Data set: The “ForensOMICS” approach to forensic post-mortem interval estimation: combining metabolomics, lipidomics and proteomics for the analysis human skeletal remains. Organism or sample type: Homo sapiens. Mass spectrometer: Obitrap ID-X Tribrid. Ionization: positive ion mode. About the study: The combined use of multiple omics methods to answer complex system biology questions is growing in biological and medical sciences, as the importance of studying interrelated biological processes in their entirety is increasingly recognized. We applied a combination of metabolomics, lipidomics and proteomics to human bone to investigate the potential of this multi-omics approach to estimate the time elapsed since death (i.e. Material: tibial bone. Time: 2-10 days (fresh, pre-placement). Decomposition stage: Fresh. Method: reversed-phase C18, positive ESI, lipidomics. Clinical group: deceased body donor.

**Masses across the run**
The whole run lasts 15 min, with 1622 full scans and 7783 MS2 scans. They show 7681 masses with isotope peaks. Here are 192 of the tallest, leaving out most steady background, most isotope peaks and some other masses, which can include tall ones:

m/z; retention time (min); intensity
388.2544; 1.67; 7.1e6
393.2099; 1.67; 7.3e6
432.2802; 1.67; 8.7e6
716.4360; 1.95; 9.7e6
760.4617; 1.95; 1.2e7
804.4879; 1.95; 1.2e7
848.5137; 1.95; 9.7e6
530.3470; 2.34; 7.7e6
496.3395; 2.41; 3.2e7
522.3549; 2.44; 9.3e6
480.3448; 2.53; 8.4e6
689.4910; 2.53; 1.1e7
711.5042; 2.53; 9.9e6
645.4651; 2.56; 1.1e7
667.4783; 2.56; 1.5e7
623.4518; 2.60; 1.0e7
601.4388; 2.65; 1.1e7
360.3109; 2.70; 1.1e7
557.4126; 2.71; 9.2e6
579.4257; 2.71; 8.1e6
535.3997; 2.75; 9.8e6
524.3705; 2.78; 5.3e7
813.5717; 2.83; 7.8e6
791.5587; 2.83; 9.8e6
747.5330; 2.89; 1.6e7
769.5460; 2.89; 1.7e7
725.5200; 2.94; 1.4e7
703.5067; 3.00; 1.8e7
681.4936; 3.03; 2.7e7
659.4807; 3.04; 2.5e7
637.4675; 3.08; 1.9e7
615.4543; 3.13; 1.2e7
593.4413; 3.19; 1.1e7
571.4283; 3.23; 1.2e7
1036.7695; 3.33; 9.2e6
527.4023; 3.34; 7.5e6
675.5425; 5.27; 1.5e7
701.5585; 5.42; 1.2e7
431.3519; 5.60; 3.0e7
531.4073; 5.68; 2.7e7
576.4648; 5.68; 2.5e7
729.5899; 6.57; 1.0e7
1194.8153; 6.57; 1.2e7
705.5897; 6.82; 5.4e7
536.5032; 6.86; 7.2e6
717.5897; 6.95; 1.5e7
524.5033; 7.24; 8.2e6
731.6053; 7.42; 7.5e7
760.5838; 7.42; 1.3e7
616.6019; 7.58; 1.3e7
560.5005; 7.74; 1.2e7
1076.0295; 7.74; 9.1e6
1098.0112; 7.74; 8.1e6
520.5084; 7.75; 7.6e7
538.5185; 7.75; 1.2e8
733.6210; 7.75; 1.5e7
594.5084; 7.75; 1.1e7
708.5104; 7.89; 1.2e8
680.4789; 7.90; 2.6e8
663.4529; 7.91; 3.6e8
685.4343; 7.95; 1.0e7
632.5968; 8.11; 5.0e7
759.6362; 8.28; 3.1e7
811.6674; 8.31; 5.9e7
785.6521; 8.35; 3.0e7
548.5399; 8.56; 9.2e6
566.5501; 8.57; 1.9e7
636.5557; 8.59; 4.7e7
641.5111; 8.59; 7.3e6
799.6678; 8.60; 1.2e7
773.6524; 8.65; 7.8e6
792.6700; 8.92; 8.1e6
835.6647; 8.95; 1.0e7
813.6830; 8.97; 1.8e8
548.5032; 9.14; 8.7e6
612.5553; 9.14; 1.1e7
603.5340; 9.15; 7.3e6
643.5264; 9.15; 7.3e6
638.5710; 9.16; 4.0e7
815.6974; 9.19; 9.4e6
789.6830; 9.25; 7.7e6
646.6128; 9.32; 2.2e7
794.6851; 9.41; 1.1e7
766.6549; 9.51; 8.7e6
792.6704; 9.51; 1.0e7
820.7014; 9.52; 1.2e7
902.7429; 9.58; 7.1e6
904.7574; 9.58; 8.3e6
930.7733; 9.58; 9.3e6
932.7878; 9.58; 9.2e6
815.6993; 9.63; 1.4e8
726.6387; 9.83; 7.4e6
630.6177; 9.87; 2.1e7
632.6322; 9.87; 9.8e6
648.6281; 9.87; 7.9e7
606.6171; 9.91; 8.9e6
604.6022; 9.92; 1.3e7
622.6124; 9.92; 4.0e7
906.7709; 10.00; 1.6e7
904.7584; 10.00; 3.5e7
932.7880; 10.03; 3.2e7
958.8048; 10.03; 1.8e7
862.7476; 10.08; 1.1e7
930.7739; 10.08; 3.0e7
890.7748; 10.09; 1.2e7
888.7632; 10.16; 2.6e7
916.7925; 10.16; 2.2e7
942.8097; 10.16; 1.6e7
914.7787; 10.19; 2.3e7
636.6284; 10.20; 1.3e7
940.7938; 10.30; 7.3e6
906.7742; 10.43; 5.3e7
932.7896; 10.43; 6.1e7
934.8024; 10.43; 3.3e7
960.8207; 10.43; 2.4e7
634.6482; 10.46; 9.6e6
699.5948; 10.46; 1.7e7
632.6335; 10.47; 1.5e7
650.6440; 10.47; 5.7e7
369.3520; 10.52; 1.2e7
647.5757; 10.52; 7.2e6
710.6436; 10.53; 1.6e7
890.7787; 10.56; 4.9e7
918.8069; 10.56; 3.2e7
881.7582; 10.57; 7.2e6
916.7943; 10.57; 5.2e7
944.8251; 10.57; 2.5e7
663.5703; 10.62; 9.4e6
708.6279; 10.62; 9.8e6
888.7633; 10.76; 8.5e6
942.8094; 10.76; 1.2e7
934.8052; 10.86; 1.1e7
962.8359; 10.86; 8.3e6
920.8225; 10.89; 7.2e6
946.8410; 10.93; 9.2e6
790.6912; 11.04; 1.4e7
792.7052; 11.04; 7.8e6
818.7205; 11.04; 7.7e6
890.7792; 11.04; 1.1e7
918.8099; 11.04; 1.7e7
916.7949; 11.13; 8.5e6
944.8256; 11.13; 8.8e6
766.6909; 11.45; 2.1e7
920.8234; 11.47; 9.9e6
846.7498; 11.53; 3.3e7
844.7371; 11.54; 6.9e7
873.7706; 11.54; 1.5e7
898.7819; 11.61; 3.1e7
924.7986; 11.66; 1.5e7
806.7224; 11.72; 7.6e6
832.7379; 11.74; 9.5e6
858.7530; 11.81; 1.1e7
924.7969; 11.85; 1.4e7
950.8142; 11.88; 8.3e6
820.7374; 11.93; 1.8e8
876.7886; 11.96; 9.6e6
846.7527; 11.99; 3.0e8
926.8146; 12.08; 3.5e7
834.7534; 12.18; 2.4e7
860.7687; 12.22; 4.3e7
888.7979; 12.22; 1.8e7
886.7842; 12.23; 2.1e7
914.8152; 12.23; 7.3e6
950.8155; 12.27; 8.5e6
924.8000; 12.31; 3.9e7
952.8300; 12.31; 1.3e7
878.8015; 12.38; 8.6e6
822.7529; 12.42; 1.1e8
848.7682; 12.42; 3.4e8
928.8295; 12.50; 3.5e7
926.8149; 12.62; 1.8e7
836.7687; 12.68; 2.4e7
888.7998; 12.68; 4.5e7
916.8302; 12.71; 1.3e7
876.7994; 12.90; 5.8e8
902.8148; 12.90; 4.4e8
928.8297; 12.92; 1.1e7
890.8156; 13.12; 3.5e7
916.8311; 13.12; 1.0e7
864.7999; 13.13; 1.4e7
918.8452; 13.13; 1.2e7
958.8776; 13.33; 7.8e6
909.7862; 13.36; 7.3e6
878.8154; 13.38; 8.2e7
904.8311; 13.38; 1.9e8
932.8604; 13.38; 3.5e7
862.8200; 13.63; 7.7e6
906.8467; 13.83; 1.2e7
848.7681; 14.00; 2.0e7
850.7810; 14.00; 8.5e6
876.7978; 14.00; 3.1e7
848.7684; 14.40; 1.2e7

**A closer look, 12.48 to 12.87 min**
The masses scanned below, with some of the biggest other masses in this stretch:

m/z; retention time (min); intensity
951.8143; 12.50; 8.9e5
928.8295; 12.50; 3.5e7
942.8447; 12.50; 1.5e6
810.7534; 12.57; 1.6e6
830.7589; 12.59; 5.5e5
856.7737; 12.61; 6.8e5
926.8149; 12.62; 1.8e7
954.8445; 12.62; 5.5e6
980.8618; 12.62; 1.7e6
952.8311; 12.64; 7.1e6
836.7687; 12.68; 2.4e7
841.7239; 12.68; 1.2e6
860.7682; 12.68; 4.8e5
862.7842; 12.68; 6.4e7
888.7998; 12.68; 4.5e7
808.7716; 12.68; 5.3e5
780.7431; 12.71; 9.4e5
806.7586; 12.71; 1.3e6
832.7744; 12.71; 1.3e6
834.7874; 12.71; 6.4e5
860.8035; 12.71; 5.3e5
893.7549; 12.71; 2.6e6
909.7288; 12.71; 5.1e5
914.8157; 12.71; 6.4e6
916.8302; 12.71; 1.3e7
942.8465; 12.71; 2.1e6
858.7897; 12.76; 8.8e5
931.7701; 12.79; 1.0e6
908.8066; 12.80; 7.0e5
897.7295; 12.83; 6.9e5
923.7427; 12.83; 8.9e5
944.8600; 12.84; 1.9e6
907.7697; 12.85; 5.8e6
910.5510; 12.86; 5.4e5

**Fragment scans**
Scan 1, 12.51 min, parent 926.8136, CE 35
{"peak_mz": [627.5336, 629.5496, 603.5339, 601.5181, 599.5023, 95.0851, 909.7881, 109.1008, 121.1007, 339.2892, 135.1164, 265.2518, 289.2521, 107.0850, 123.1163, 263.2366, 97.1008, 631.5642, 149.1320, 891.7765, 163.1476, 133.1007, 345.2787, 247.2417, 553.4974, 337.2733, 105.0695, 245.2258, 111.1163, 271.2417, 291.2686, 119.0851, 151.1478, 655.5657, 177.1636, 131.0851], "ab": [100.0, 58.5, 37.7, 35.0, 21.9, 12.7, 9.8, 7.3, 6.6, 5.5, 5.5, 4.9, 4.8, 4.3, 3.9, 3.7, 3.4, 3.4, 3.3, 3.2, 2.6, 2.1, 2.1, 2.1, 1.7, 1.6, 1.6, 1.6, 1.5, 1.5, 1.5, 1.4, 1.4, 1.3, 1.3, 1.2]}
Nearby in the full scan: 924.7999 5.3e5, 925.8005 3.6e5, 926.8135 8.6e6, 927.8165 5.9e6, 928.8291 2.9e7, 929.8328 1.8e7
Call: Lipid: TG 56:5 (C59H104O6, [M+NH4]+). Sum composition; the individual chains are not resolved.
Assigned peaks:
- 95.0851 C7H11+
- 107.0850 C8H11+
- 109.1008 C8H13+
- 121.1007 C9H13+
- 135.1164 C10H15+
- 265.2518 C18H33O+
- 289.2521 C20H33O+
- 339.2892 C21H39O3+
- 599.5023 C39H67O4+
- 601.5181 C39H69O4+
- 603.5339 C39H71O4+
- 627.5336 C41H71O4+
- 629.5496 C41H73O4+
- 909.7881 C59H105O6+

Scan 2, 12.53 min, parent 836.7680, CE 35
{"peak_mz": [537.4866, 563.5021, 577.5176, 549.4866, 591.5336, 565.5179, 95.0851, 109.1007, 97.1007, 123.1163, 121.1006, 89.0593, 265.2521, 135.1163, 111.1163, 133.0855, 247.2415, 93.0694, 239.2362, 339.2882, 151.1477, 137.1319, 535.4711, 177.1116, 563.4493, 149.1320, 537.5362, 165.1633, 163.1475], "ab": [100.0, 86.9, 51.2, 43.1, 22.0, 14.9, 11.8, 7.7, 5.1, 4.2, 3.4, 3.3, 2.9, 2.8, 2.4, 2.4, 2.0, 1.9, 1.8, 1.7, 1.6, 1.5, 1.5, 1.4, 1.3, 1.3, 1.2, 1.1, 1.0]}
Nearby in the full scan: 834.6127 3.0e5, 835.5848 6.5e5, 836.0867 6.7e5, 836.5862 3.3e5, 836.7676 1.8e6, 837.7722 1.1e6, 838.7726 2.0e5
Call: [M+NH4]+ of TG 49:1, C52H98O6 (rule-based lipid annotation).
Assigned peaks:
- 95.0851 C7H11+
- 97.1007 C7H13+
- 109.1007 C8H13+
- 123.1163 C9H15+
- 537.4866 C34H65O4+
- 549.4866 C35H65O4+
- 563.5021 C36H67O4+
- 565.5179 C36H69O4+
- 577.5176 C37H69O4+
- 591.5336 C38H71O4+

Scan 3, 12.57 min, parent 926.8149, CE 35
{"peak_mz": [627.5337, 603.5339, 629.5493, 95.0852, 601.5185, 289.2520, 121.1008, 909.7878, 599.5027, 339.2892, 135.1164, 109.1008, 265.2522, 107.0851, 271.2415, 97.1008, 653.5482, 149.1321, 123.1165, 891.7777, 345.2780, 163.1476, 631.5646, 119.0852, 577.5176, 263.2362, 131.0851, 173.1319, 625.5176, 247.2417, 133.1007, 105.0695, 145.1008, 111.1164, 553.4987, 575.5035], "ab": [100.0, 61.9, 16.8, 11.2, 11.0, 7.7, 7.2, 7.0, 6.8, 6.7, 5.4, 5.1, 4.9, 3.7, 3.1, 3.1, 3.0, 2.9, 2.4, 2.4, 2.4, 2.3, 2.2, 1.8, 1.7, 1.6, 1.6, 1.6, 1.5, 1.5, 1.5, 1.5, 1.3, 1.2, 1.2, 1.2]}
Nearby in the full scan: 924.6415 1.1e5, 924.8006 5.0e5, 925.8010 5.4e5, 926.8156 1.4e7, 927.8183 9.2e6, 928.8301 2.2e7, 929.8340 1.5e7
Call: Lipid: TG 56:5 (C59H104O6, [M+NH4]+).
Assigned peaks:
- 95.0852 C7H11+
- 109.1008 C8H13+
- 121.1008 C9H13+
- 135.1164 C10H15+
- 265.2522 C18H33O+
- 289.2520 C20H33O+
- 339.2892 C21H39O3+
- 599.5027 C39H67O4+
- 601.5185 C39H69O4+
- 603.5339 C39H71O4+
- 627.5337 C41H71O4+
- 629.5493 C41H73O4+
- 909.7878 C59H105O6+

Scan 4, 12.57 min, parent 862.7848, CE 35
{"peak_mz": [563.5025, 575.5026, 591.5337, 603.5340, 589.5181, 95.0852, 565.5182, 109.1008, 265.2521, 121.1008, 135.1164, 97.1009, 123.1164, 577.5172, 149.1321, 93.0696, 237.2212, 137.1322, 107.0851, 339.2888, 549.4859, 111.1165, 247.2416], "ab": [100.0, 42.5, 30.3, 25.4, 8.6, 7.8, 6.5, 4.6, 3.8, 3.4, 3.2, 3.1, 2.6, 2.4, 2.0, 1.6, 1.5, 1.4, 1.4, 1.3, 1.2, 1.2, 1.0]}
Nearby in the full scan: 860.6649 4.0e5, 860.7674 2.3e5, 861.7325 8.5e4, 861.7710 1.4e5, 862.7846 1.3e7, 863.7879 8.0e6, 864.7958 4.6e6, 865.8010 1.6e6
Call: Level 3: TG 51:2 | C54H100O6 | [M+NH4]+.
Assigned peaks:
- 95.0852 C7H11+
- 109.1008 C8H13+
- 563.5025 C36H67O4+
- 565.5182 C36H69O4+
- 575.5026 C37H67O4+
- 589.5181 C38H69O4+
- 591.5337 C38H71O4+
- 603.5340 C39H71O4+

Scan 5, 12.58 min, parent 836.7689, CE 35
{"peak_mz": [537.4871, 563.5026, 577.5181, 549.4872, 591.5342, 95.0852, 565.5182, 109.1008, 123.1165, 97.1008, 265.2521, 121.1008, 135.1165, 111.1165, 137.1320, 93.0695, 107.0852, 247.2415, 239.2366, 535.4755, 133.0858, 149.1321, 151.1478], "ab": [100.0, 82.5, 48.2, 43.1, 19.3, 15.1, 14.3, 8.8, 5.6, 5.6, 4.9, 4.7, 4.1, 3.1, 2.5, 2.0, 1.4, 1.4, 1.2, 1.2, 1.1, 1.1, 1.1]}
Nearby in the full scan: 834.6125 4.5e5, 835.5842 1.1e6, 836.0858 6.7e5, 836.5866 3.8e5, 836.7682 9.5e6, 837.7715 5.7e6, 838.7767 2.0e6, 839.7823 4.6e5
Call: triacylglycerol; TG 49:1; C52H98O6; [M+NH4]+.
Assigned peaks:
- 95.0852 C7H11+
- 97.1008 C7H13+
- 109.1008 C8H13+
- 121.1008 C9H13+
- 123.1165 C9H15+
- 135.1165 C10H15+
- 265.2521 C18H33O+
- 537.4871 C34H65O4+
- 549.4872 C35H65O4+
- 563.5026 C36H67O4+
- 565.5182 C36H69O4+
- 577.5181 C37H69O4+
- 591.5342 C38H71O4+

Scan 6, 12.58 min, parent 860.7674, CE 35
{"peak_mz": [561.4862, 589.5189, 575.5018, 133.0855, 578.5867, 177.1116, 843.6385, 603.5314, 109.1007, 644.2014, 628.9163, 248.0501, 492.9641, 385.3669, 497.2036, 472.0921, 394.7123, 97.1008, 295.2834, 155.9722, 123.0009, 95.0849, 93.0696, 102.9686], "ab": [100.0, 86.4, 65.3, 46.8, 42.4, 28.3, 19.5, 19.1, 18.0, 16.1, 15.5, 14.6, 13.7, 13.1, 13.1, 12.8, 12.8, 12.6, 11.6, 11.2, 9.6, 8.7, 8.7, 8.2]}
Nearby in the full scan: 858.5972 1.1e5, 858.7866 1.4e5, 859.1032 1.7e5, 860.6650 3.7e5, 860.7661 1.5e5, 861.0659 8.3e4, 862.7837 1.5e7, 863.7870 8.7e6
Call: Composition C54H102NO6+; not identified further. Class: Glycerolipids.
Assigned peaks:
- 93.0696 C7H9+
- 95.0849 C7H11+
- 97.1008 C7H13+
- 109.1007 C8H13+
- 385.3669 C24H49O3+
- 561.4862 C36H65O4+
- 575.5018 C37H67O4+
- 578.5867 C38H76NO2+
- 589.5189 C38H69O4+
- 603.5314 C39H71O4+

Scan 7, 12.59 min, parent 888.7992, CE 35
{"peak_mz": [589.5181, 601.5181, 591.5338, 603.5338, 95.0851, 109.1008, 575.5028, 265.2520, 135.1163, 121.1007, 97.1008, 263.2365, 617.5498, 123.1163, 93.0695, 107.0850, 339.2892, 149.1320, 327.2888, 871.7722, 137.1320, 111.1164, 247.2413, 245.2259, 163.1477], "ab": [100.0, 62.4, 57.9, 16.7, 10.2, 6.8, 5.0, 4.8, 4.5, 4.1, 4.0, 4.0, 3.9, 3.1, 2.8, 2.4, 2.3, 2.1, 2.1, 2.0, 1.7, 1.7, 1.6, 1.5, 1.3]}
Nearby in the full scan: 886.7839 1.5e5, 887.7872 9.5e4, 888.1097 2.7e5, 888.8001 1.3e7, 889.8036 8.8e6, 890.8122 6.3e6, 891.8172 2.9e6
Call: [M+NH4]+ of TG 53:3, C56H102O6 (rule-based lipid annotation). Only the total of carbons and double bonds is known.
Assigned peaks:
- 95.0851 C7H11+
- 97.1008 C7H13+
- 109.1008 C8H13+
- 121.1007 C9H13+
- 135.1163 C10H15+
- 265.2520 C18H33O+
- 575.5028 C37H67O4+
- 589.5181 C38H69O4+
- 591.5338 C38H71O4+
- 601.5181 C39H69O4+
- 603.5338 C39H71O4+

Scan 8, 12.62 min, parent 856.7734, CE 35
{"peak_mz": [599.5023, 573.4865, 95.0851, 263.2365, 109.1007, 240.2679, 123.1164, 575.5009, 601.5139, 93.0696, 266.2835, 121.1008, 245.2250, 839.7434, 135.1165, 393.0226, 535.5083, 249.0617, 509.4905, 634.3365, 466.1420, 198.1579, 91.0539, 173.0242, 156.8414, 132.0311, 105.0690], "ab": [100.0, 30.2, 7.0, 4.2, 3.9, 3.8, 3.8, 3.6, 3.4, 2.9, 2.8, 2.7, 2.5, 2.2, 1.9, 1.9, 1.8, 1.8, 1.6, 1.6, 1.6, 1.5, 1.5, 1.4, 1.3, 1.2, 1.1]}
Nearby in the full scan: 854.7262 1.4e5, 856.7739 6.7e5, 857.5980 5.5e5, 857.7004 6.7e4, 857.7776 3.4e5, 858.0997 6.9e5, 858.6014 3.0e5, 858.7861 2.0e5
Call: Likely formula C55H98O5 ([M+NH4]+, ion C55H102NO5+).
Assigned peaks:
- 95.0851 C7H11+
- 263.2365 C18H31O+
- 573.4865 C37H65O4+
- 599.5023 C39H67O4+

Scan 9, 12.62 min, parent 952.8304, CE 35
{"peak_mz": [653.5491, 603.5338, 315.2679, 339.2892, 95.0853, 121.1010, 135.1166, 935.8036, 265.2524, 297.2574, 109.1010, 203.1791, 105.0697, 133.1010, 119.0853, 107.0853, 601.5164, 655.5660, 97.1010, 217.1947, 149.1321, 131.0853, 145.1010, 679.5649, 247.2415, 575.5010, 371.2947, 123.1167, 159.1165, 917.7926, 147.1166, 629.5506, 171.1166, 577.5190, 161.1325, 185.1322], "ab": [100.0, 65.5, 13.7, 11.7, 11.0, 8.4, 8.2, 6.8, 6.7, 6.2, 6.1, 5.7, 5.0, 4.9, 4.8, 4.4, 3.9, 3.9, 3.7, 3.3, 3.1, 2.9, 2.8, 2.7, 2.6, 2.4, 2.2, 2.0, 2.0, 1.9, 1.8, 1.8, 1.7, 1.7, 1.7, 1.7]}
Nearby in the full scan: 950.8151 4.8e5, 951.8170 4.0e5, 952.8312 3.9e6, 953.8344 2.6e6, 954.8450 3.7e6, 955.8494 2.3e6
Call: Level 3: TG 58:6 | C61H106O6 | [M+NH4]+.
Assigned peaks:
- 95.0853 C7H11+
- 105.0697 C8H9+
- 107.0853 C8H11+
- 109.1010 C8H13+
- 119.0853 C9H11+
- 121.1010 C9H13+
- 135.1166 C10H15+
- 203.1791 C15H23+
- 265.2524 C18H33O+
- 297.2574 C22H33+
- 315.2679 C22H35O+
- 339.2892 C21H39O3+
- 603.5338 C39H71O4+
- 653.5491 C43H73O4+
- 935.8036 C61H107O6+

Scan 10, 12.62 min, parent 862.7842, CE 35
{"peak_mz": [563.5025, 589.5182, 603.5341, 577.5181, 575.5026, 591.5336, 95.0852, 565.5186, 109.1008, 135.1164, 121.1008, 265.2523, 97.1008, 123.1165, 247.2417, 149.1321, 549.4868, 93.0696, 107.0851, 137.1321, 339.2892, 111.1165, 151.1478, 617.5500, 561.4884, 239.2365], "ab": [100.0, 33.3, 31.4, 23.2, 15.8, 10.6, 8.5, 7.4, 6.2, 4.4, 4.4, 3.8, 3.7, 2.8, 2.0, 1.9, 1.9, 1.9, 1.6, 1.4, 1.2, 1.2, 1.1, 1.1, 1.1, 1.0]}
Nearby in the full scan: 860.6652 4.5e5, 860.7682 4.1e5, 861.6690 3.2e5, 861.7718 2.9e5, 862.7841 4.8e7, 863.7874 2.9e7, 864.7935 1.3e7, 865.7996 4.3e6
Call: Level 3: TG 51:2 | C54H100O6 | [M+NH4]+.
Assigned peaks:
- 95.0852 C7H11+
- 109.1008 C8H13+
- 121.1008 C9H13+
- 135.1164 C10H15+
- 563.5025 C36H67O4+
- 565.5186 C36H69O4+
- 575.5026 C37H67O4+
- 577.5181 C37H69O4+
- 589.5182 C38H69O4+
- 591.5336 C38H71O4+
- 603.5341 C39H71O4+

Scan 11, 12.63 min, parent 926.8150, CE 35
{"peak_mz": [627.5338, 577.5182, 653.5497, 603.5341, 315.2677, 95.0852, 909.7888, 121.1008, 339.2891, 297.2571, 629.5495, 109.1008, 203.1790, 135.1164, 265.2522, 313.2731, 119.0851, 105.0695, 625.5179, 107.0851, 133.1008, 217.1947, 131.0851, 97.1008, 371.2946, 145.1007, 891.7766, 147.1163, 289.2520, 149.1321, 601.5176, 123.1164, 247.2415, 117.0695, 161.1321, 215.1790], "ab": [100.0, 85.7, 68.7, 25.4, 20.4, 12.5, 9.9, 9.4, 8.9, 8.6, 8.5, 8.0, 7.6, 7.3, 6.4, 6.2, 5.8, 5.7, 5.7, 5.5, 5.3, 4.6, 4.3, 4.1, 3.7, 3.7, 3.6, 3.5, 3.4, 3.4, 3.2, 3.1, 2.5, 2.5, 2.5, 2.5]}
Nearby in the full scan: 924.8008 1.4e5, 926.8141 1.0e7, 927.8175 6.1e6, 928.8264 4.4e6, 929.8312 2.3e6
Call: [M+NH4]+ of TG 56:5, C59H104O6 (rule-based lipid annotation). Sum composition; the individual chains are not resolved.
Assigned peaks:
- 95.0852 C7H11+
- 97.1008 C7H13+
- 105.0695 C8H9+
- 107.0851 C8H11+
- 109.1008 C8H13+
- 119.0851 C9H11+
- 121.1008 C9H13+
- 131.0851 C10H11+
- 135.1164 C10H15+
- 203.1790 C15H23+
- 217.1947 C16H25+
- 265.2522 C18H33O+
- 297.2571 C22H33+
- 313.2731 C19H37O3+
- 315.2677 C22H35O+
- 339.2891 C21H39O3+
- 577.5182 C37H69O4+
- 603.5341 C39H71O4+
- 625.5179 C41H69O4+
- 627.5338 C41H71O4+
- 629.5495 C41H73O4+
- 653.5497 C43H73O4+
- 909.7888 C59H105O6+

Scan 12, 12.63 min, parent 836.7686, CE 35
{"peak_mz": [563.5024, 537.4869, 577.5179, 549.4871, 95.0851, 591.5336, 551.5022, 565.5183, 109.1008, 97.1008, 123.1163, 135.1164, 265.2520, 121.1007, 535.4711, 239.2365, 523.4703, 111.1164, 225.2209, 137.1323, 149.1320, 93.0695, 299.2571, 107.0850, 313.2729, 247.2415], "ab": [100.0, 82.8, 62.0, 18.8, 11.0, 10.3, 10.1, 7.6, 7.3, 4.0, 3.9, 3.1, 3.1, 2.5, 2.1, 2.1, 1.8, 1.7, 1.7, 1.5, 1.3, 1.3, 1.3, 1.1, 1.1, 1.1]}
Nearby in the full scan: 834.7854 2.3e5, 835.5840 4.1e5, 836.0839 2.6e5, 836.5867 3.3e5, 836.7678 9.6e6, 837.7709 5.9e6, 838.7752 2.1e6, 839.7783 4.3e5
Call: Level 3: TG 49:1 | C52H98O6 | [M+NH4]+.
Assigned peaks:
- 95.0851 C7H11+
- 109.1008 C8H13+
- 537.4869 C34H65O4+
- 549.4871 C35H65O4+
- 551.5022 C35H67O4+
- 563.5024 C36H67O4+
- 565.5183 C36H69O4+
- 577.5179 C37H69O4+
- 591.5336 C38H71O4+

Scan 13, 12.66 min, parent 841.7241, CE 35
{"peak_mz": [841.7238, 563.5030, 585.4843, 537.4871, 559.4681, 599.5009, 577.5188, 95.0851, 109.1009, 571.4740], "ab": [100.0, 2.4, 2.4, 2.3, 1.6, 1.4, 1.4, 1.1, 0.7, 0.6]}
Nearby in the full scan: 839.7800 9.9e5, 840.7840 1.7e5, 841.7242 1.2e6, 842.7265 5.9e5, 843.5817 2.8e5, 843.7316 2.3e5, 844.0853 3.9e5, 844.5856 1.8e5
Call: Appears at about the same time as scan 2, and the two masses fit one molecule, C52H98O6, as [M+NH4]+ there and [M+Na]+ here. So this ion is probably C52H98NaO6+.
Assigned peaks:
- 95.0851 C7H11+
- 109.1009 C8H13+
- 537.4871 C34H65O4+
- 559.4681 C34H64NaO4+
- 563.5030 C36H67O4+
- 577.5188 C37H69O4+
- 585.4843 C36H66NaO4+
- 599.5009 C37H68NaO4+
- 841.7238 precursor

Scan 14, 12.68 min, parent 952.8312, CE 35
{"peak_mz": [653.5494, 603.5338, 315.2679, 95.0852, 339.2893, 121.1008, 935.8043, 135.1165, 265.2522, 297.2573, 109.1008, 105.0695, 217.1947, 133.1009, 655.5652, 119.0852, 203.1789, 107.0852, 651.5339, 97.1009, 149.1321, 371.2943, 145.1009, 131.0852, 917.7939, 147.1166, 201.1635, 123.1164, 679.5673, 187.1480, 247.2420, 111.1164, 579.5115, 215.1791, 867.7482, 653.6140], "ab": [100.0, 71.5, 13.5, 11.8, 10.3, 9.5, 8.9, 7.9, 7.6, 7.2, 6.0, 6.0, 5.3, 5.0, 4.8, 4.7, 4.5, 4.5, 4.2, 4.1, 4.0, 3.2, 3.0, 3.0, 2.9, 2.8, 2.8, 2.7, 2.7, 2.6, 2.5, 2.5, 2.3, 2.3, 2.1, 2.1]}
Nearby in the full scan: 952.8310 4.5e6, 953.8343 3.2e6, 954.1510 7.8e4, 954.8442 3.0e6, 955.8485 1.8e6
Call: Lipid: TG 58:6 (C61H106O6, [M+NH4]+). Sum composition; the individual chains are not resolved.
Assigned peaks:
- 95.0852 C7H11+
- 97.1009 C7H13+
- 105.0695 C8H9+
- 107.0852 C8H11+
- 109.1008 C8H13+
- 119.0852 C9H11+
- 121.1008 C9H13+
- 135.1165 C10H15+
- 203.1789 C15H23+
- 217.1947 C16H25+
- 265.2522 C18H33O+
- 297.2573 C22H33+
- 315.2679 C22H35O+
- 339.2893 C21H39O3+
- 603.5338 C39H71O4+
- 651.5339 C43H71O4+
- 653.5494 C43H73O4+
- 655.5652 C43H75O4+
- 935.8043 C61H107O6+

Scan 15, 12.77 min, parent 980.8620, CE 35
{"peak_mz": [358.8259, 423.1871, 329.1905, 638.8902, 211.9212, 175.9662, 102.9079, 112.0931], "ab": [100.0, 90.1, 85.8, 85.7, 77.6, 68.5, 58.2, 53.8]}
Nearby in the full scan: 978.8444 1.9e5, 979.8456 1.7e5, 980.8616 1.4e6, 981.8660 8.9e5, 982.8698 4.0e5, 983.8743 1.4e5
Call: Best ion formula, uncertain: C63H114NO6+. Some main peaks are unassigned, so the spectrum may be mixed.

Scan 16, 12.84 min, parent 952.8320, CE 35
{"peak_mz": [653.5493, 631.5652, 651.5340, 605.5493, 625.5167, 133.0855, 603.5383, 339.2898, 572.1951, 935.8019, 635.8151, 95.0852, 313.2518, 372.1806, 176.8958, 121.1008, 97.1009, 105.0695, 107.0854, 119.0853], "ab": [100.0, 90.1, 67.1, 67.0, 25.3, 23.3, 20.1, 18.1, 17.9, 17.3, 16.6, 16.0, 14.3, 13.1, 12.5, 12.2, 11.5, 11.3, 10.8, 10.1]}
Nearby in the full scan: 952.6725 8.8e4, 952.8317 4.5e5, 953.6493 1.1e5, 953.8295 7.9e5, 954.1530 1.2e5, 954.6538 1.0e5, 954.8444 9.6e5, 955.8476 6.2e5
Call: Neutral losses: NH3 to 935.8019. Low-mass fragments fit 121.1008 C9H13+, 119.0853 C9H11+, 107.0854 C8H11+, 105.0695 C8H9+, 97.1009 C7H13+, 95.0852 C7H11+. No confident formula. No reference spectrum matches.

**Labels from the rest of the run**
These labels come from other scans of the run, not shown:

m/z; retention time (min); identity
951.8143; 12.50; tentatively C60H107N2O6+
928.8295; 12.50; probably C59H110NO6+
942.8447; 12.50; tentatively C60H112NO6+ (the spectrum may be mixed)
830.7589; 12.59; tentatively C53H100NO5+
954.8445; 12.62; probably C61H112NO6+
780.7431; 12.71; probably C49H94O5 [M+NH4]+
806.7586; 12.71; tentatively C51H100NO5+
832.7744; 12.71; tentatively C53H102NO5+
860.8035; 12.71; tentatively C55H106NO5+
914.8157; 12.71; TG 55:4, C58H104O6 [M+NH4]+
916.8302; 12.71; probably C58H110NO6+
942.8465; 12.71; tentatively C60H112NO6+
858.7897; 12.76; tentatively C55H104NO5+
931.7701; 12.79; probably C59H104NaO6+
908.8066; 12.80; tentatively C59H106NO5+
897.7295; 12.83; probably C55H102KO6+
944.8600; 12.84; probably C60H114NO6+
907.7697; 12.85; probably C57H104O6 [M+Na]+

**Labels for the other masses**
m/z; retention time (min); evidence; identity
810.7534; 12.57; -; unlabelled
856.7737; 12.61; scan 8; probably C55H98O5 [M+NH4]+
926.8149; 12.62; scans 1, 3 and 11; TG 56:5, C59H104O6 [M+NH4]+
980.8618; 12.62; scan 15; tentatively C63H114NO6+ (the spectrum may be mixed)
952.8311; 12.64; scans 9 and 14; TG 58:6, C61H106O6 [M+NH4]+
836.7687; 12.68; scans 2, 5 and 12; TG 49:1, C52H98O6 [M+NH4]+
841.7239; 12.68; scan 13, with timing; probably [M+Na]+ of the molecule that gives 836.7687 (TG 49:1)
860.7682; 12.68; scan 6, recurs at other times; C54H102NO6+ (perhaps background, or a peak's tail)
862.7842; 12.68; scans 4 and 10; TG 51:2, C54H100O6 [M+NH4]+
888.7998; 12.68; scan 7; TG 53:3, C56H102O6 [M+NH4]+
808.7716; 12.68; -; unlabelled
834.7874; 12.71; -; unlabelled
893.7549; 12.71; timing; probably [M+Na]+ of the molecule that gives 888.7998 (TG 53:3)
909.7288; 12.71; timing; probably [M+K]+ of the molecule that gives 888.7998 (TG 53:3)
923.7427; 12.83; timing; probably [M+K]+ of the molecule that gives 907.7697 (C57H104O6)
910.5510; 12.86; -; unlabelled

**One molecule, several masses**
- At 12.68 min, 3 masses probably come from one molecule, TG 53:3 (C56H102O6): 888.7998 [M+NH4]+, 893.7549 [M+Na]+ and 909.7288 [M+K]+.
- At 12.68 min, 2 masses probably come from one molecule, TG 49:1 (C52H98O6): 836.7687 [M+NH4]+ and 841.7239 [M+Na]+.
- At 12.85 min, 2 masses probably come from one molecule, C57H104O6: 907.7697 [M+Na]+ and 923.7427 [M+K]+.